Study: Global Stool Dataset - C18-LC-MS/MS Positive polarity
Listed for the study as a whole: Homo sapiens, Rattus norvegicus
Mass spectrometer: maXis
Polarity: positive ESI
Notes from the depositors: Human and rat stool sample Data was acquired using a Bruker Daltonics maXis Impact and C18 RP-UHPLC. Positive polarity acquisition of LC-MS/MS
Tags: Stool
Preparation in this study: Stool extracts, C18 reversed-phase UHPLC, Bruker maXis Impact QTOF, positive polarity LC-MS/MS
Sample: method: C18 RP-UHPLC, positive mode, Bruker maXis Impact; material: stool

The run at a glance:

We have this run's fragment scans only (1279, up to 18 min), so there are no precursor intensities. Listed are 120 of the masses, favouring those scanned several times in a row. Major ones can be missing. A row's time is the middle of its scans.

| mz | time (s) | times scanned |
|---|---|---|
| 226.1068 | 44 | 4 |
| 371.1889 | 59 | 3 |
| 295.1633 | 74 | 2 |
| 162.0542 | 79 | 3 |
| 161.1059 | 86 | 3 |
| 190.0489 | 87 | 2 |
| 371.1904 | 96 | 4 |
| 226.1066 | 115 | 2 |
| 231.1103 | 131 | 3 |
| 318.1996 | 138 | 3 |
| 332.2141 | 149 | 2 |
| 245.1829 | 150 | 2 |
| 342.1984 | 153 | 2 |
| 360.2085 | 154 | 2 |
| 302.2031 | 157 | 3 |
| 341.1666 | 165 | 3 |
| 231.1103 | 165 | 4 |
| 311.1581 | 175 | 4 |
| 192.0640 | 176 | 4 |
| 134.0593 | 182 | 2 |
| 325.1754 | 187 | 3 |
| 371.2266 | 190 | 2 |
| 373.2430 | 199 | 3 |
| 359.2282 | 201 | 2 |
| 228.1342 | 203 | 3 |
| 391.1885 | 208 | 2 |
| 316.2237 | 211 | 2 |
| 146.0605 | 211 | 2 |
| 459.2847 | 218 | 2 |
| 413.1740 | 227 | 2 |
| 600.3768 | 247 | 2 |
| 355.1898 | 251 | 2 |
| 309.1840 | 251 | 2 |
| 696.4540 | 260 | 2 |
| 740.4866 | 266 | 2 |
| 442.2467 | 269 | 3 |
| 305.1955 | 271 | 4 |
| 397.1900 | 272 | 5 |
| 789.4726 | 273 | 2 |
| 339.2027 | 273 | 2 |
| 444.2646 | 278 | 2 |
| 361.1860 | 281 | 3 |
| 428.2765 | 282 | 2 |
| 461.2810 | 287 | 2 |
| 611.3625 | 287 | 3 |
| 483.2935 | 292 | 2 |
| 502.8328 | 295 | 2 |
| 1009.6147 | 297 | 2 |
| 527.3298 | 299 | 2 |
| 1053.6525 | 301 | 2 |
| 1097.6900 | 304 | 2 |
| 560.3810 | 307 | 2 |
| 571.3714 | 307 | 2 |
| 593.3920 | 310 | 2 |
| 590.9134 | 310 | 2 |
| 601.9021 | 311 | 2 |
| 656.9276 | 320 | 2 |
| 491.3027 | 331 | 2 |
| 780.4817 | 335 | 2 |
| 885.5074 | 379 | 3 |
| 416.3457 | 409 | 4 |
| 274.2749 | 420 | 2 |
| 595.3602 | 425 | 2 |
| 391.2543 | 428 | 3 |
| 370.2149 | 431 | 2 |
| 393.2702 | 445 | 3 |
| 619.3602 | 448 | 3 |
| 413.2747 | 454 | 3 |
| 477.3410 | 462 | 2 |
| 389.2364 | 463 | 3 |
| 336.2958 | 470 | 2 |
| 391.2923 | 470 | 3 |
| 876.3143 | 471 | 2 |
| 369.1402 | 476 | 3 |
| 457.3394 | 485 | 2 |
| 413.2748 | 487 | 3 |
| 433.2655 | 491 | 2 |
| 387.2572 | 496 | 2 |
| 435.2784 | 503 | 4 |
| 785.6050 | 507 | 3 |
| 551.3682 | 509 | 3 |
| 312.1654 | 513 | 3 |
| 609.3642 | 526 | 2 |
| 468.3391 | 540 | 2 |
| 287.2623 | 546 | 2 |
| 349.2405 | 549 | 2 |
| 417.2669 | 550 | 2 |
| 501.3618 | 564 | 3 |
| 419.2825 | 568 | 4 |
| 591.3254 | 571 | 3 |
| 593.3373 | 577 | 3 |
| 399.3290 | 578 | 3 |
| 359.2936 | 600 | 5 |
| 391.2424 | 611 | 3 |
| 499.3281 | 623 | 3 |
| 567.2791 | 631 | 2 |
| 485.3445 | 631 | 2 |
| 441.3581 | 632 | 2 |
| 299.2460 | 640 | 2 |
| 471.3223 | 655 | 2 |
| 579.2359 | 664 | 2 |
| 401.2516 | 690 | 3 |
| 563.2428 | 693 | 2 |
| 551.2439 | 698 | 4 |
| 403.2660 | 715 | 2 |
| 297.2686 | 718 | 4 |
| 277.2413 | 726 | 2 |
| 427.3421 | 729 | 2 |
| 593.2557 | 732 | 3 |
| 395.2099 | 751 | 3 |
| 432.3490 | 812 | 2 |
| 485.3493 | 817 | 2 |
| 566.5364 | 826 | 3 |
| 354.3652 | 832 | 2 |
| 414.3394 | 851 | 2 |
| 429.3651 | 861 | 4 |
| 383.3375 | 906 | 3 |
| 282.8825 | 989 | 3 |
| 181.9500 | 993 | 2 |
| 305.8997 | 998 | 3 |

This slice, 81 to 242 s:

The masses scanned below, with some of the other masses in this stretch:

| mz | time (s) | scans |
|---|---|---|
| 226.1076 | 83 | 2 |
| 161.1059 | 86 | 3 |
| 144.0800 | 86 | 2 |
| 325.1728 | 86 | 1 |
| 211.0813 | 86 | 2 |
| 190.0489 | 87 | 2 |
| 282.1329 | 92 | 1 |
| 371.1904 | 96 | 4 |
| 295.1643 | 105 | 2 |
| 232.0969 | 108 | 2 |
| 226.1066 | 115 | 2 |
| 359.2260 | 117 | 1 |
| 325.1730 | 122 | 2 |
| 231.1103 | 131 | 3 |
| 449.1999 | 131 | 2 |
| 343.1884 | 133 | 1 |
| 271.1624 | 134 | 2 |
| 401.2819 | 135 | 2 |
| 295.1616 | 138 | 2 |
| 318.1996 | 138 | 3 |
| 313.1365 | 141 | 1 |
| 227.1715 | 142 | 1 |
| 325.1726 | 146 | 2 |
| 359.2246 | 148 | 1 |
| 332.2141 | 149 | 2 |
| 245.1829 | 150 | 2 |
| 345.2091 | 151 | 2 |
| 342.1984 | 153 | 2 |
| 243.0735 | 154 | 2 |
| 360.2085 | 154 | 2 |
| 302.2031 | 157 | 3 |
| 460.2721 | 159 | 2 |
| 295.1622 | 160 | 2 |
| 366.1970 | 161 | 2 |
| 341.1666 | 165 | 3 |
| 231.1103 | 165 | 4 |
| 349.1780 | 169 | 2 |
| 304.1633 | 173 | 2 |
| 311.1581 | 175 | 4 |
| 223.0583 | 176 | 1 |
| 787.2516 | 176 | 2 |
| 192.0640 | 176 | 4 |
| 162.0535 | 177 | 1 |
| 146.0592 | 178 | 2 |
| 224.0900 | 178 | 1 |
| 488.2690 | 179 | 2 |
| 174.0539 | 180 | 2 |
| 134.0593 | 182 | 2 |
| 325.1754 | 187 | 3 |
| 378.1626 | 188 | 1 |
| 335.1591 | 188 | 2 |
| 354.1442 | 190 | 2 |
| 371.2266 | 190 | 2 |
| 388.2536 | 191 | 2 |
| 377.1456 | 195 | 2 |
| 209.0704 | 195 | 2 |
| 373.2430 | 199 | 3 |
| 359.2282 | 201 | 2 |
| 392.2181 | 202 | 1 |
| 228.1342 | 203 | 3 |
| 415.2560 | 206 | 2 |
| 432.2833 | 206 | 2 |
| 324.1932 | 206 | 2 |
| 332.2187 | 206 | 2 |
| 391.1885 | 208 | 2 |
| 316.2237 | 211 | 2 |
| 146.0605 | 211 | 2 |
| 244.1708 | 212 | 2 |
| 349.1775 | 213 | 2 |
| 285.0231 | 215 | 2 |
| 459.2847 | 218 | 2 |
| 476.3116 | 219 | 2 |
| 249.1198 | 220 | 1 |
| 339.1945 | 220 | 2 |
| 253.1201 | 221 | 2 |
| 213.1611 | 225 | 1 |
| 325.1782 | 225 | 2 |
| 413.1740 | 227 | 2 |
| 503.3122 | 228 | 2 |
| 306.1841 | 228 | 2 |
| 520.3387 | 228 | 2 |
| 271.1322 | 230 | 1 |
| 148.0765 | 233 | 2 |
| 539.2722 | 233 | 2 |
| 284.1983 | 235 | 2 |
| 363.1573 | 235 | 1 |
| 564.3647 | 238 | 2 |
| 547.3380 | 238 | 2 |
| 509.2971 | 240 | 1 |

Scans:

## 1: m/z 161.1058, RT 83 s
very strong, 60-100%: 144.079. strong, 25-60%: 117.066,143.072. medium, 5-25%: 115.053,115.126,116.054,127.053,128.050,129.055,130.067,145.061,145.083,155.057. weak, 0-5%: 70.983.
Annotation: Precursor loses NH3 to 144.079. Likely Tryptamine, NCCc1c[nH]c2ccccc12 (C10H12N2, [M+H]+). A better scan would help confirm this.
Possible structures for C10H12N2 [M+H]+ (probability): 74% Tryptamine, NCCc1c[nH]c2ccccc12; 26% other

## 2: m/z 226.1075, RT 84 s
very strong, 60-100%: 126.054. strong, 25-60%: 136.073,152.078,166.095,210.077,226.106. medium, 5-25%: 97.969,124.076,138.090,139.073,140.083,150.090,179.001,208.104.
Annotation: Ion formula probably C11H16NO4+. A better scan would help confirm this.

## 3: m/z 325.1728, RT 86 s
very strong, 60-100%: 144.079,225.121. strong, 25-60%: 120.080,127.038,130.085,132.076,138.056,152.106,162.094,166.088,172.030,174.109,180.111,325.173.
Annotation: No confident formula. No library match.

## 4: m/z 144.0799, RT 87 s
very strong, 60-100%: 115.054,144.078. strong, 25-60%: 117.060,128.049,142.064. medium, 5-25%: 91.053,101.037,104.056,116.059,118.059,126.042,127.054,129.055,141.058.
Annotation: Appears at about the same time as scan 1, and the two masses fit one molecule, C10H12N2, as [M+H]+ there and [M+H-NH3]+ here. Going by this scan only: Precursor loses NH3 to 127.054. Small ions: 128.049 C9H6N+, 127.054 C10H7+, 115.054 C9H7+. Ranked ion formulas (unconfirmed): C10H10N+ 0.91. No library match.

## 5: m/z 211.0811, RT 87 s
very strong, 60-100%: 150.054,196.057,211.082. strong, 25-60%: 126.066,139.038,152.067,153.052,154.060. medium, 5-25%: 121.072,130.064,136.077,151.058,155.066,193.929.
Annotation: Tentatively 1,3,7-trimethyluric acid, Cn1c(=O)c2c(nc(O)n2C)n(C)c1=O (C8H10N4O3, [M+H]+).

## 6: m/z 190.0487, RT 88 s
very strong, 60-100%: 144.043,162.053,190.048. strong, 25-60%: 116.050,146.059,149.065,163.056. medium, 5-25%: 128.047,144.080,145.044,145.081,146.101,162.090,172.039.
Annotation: Precursor loses H2O to 172.039, CO to 162.053, CO2 to 146.059, CH2O2 to 144.043. Ion C10H8NO3+, likely [M+H]+ of C10H7NO3; structure open.

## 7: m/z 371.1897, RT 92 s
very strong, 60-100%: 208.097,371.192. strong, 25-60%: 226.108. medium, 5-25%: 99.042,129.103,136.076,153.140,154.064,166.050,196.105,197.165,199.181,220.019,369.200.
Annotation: Small ions: 129.103 C6H13N2O+. No confident formula. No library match.

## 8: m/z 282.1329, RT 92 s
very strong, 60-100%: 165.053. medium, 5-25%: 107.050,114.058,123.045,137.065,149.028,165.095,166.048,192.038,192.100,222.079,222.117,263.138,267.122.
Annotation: Ion C14H20NO5+, likely [M+H]+ of C14H19NO5; structure open.

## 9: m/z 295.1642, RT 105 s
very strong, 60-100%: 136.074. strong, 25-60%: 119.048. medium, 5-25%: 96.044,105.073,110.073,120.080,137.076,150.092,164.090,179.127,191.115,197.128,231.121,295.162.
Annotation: Ion C15H23N2O4+, likely [M+H]+ of C15H22N2O4; structure open.

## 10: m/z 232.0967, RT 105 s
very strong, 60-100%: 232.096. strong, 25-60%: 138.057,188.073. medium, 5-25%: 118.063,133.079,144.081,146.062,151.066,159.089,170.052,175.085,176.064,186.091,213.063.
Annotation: Precursor loses CH2O2 to 186.091. Ion formula probably C13H14NO3+. A better scan would help confirm this. Some main peaks are unassigned, so the spectrum may be mixed.

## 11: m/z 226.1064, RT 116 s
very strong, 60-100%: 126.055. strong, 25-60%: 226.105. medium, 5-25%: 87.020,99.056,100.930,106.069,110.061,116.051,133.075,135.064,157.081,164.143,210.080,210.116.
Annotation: Ion formula probably C11H16NO4+. Some main peaks are unassigned, so the spectrum may be mixed.

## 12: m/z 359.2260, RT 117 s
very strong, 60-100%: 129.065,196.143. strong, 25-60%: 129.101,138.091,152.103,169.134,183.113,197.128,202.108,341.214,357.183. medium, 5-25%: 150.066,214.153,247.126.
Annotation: Precursor loses H2O to 341.214. No confident formula. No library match.

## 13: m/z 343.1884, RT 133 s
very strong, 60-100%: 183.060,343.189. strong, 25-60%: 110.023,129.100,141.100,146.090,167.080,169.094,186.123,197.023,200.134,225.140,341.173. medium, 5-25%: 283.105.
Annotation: Small ions: 110.023 C5H4NO2+. No confident formula. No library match.

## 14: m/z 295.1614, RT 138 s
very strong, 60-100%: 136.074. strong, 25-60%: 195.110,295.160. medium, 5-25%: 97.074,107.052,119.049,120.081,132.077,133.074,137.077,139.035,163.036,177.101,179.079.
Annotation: Small ions: 120.081 C8H10N+. No confident formula. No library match.

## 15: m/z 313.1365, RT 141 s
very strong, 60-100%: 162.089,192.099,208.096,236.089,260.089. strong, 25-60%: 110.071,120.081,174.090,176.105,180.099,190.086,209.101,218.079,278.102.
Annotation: Ion formula probably C14H21N2O6+. A better scan would help confirm this.

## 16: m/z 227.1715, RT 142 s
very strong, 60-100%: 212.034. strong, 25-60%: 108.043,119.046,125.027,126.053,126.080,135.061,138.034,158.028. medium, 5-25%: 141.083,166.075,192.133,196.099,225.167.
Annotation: Precursor loses H2O + NH3 to 192.133. No confident formula. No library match.

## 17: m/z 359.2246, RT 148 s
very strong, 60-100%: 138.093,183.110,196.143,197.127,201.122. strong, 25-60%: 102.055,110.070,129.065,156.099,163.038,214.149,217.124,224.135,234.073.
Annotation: Small ions: 102.055 C4H8NO2+. No confident formula. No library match.

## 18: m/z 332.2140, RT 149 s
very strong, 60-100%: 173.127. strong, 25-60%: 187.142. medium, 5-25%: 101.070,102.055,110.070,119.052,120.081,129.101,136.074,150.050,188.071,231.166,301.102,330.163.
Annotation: Small ions: 120.081 C8H10N+, 102.055 C4H8NO2+, 101.070 C4H9N2O+. Commonly read as 120.081 (phenylalanine immonium), though other structures fit. No confident formula. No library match.

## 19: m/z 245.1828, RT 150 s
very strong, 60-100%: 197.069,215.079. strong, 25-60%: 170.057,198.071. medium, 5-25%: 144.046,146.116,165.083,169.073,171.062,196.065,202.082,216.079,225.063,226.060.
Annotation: No confident formula. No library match.

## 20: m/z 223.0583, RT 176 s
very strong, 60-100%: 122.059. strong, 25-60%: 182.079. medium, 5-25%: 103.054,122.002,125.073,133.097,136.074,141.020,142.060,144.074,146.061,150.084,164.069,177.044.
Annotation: Small ions: 103.054 C8H7+. No confident formula. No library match.

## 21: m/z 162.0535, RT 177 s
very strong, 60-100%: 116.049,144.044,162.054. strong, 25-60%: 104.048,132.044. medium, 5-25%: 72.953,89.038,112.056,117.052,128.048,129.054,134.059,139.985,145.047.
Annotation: Precursor loses H2O to 144.044, CH2O to 132.044. Ion C9H8NO2+, likely [M+H]+ of C9H7NO2; structure open. A better scan would help confirm this.
Possible structures for C9H7NO2 [M+H]+ (probability): 8% 2,8-Quinolinediol, O=c1ccc2cccc(O)c2[nH]1; 3% Quinoline-4,8-diol, Oc1ccnc2c(O)cccc12; 3% 3-hydroxy-1H-quinolin-2-one, O=c1[nH]c2ccccc2cc1O; 86% other

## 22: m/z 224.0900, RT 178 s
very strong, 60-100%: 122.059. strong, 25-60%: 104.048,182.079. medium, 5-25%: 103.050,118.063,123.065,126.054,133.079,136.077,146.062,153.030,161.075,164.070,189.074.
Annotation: Precursor loses C2H2O to 182.079, C2H4O2 to 164.070. Ranked ion formulas (unconfirmed): C11H14NO4+ 0.32. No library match.

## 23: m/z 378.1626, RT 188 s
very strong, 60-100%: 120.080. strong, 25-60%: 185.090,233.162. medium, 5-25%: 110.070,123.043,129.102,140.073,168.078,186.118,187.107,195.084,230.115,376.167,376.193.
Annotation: Ion formula probably C18H24N3O6+. A better scan would help confirm this.

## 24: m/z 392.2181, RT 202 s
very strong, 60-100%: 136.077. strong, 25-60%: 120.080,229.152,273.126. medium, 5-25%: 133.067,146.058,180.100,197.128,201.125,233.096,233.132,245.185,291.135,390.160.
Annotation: Small ions: 136.077 C8H10NO+, 120.080 C8H10N+. Commonly read as 136.077 (tyrosine immonium), 120.080 (phenylalanine immonium), though other structures fit. Ranked ion formulas (unconfirmed): C20H30N3O5+ 0.12. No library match.

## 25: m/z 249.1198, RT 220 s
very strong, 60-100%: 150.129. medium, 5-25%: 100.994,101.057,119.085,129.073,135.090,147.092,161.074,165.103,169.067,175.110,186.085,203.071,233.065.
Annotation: Small ions: 119.085 C9H11+. No confident formula. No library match.

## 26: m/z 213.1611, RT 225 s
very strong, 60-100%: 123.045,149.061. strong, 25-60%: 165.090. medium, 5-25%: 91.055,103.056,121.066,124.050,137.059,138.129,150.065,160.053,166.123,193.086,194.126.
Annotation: Precursor loses C2H5NO2 to 138.129. Small ions: 166.123 C10H16NO+, 91.055 C7H7+. No confident formula. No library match.

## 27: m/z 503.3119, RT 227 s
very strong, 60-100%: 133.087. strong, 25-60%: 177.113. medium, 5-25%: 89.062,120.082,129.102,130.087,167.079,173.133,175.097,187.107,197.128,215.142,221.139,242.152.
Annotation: Small ions: 173.133 C13H17+, 130.087 C6H12NO2+. No confident formula. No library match.

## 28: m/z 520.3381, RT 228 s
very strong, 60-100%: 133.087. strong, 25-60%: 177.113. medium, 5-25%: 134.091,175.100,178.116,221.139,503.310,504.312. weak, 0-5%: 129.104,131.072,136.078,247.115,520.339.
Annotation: Precursor loses NH3 to 503.310. Likely undecaethylene glycol, OCCOCCOCCOCCOCCOCCOCCOCCOCCOCCOCCO (C22H46O12, [M+NH4]+).
Possible structures for C22H46O12 [M+NH4]+ (probability): 81% undecaethylene glycol, OCCOCCOCCOCCOCCOCCOCCOCCOCCOCCOCCO; 19% other

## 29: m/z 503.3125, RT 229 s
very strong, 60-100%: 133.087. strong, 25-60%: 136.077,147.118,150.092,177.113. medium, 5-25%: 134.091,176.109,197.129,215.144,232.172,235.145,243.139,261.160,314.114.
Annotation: Appears at about the same time as scan 28, and together they fit one molecule, C22H46O12, as [M+NH4]+ there and [M+H]+ here. Going by this scan only: Small ions: 150.092 C9H12NO+. No confident formula. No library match.

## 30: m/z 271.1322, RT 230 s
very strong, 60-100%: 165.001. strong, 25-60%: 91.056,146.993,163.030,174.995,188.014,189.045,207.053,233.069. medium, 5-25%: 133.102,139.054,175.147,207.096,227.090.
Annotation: Small ions: 133.102 C10H13+. No confident formula. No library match.

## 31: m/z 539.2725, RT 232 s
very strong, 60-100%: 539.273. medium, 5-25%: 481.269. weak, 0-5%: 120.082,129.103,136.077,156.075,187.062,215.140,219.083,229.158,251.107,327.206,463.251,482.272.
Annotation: Small ions: 136.077 C8H10NO+, 120.082 C8H10N+. Commonly read as 120.082 (phenylalanine immonium), though other structures fit. No confident formula. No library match.

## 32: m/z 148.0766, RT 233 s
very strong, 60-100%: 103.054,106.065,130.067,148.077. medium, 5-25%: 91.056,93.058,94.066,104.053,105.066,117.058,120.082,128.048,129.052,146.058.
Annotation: Precursor loses H2O to 130.067, CO to 120.082, C2H2O to 106.065, CH3NO to 103.054. Small ions: 120.082 C8H10N+, 106.065 C7H8N+, 103.054 C8H7+. No confident formula. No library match.

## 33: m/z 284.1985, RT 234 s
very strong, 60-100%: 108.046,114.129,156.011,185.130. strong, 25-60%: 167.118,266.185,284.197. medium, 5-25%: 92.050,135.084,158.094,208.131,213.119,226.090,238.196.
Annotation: Small ions: 92.050 C6H6N+. No confident formula. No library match.

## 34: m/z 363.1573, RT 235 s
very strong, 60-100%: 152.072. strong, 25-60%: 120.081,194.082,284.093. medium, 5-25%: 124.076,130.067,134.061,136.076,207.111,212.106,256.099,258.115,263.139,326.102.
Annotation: Small ions: 136.076 C8H10NO+, 120.081 C8H10N+. Commonly read as 136.076 (tyrosine immonium), 120.081 (phenylalanine immonium), though other structures fit. No confident formula. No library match.

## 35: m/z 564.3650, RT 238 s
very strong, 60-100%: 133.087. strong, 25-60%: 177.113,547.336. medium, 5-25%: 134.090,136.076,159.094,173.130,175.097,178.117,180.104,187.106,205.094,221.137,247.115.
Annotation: Precursor loses NH3 to 547.336. No confident formula. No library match.

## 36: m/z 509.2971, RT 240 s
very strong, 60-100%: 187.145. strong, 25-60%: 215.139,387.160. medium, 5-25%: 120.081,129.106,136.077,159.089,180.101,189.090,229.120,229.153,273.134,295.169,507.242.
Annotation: Small ions: 120.081 C8H10N+. Commonly read as 120.081 (phenylalanine immonium), though other structures fit. No confident formula. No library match.

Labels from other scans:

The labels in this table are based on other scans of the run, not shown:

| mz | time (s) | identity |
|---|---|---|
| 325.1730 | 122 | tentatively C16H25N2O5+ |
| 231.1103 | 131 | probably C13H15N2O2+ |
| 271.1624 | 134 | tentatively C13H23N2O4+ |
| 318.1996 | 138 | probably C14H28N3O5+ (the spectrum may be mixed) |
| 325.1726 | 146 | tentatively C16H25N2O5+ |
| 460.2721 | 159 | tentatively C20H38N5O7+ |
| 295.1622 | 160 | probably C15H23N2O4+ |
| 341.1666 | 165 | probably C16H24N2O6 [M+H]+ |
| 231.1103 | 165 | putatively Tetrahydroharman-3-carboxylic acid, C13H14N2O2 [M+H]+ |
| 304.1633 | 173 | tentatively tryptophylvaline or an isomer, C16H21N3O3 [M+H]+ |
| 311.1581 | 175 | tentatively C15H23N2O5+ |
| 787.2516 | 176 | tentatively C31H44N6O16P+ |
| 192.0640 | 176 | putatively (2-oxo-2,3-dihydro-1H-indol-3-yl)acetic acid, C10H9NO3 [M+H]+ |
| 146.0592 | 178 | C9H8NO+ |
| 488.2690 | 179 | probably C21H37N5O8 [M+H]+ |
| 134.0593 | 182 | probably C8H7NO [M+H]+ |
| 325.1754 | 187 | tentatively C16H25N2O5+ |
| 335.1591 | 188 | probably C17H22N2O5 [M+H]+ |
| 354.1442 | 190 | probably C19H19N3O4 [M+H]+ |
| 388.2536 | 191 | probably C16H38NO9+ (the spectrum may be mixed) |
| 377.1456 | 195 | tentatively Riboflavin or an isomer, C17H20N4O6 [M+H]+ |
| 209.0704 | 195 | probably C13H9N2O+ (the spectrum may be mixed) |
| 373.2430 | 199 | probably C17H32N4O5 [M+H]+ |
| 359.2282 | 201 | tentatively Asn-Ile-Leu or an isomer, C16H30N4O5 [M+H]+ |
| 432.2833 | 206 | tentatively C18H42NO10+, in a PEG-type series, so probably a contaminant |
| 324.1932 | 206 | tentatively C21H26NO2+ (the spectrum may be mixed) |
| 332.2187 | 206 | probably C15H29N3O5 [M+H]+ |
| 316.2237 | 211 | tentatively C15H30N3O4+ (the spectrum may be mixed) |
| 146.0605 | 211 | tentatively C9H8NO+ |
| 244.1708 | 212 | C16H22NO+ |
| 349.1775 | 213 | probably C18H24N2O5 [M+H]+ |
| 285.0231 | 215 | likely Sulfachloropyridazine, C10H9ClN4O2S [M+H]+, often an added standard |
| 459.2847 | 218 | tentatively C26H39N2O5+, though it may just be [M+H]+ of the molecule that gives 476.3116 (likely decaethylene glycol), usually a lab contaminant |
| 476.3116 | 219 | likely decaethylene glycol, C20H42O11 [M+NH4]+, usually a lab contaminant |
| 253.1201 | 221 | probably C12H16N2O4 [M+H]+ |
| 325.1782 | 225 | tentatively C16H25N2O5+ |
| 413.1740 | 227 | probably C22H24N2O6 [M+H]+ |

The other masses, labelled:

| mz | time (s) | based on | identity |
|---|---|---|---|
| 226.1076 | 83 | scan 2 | tentatively C11H16NO4+ |
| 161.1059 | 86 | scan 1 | likely Tryptamine, C10H12N2 [M+H]+ |
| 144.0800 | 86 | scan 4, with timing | probably [M+H-NH3]+ of the molecule that gives 161.1059 (likely Tryptamine) |
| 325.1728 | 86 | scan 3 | unknown |
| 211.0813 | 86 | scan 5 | tentatively 1,3,7-trimethyluric acid, C8H10N4O3 [M+H]+ |
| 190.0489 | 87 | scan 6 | probably C10H7NO3 [M+H]+ |
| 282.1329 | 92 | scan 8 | probably C14H19NO5 [M+H]+ |
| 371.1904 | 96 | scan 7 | unknown |
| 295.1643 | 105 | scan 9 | probably C15H22N2O4 [M+H]+ |
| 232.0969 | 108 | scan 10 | tentatively C13H14NO3+ (the spectrum may be mixed) |
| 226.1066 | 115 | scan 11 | tentatively C11H16NO4+ (the spectrum may be mixed) |
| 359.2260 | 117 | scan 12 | unknown |
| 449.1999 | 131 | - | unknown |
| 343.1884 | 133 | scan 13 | unknown |
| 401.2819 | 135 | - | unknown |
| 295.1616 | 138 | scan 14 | unknown |
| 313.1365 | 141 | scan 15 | tentatively C14H21N2O6+ |
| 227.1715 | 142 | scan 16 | unknown |
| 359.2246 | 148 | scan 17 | unknown |
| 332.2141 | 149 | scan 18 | unknown |
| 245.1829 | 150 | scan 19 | unknown |
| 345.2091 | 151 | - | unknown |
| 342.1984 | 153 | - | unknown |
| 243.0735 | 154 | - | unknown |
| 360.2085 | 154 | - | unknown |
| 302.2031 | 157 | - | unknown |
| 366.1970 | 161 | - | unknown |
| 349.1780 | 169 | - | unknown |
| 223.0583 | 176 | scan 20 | unknown |
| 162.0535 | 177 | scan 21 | probably C9H7NO2 [M+H]+ |
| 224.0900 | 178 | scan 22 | unknown |
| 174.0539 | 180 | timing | probably [M+H-H2O]+ of the molecule that gives 192.0640 (putatively (2-oxo-2,3-dihydro-1H-indol-3-yl)acetic acid) |
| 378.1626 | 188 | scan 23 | tentatively C18H24N3O6+ |
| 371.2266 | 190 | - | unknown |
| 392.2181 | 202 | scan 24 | unknown |
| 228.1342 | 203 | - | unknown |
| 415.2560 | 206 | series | likely a PEG-type polymer or detergent, one of a series 44.026 Da apart in neutral mass |
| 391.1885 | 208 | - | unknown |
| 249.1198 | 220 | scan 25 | unknown |
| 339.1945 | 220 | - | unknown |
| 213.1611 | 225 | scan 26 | unknown |
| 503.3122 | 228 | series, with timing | probably [M+H]+ of the molecule that gives 520.3387 (likely undecaethylene glycol), usually a lab contaminant |
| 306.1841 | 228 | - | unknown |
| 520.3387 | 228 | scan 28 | likely undecaethylene glycol, C22H46O12 [M+NH4]+, usually a lab contaminant |
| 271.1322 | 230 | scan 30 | unknown |
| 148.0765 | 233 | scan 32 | unknown |
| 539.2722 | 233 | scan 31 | unknown |
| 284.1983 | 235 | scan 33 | unknown |
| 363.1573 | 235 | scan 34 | unknown |
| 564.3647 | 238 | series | likely a PEG-type polymer or detergent, one of a series 44.026 Da apart in neutral mass |
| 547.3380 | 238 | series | likely a PEG-type polymer or detergent, one of a series 44.026 Da apart in neutral mass |
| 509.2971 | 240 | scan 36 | unknown |

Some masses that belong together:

- At 86 s, 2 masses probably come from one molecule, likely Tryptamine (C10H12N2): 161.1059 [M+H]+ and 144.0800 [M+H-NH3]+.
- At 176 s, 2 masses probably come from one molecule, putatively (2-oxo-2,3-dihydro-1H-indol-3-yl)acetic acid (C10H9NO3): 192.0640 [M+H]+ and 174.0539 [M+H-H2O]+.
- At 228 s, 2 masses probably come from one molecule, likely undecaethylene glycol (C22H46O12), usually a lab contaminant: 520.3387 [M+NH4]+ and 503.3122 [M+H]+.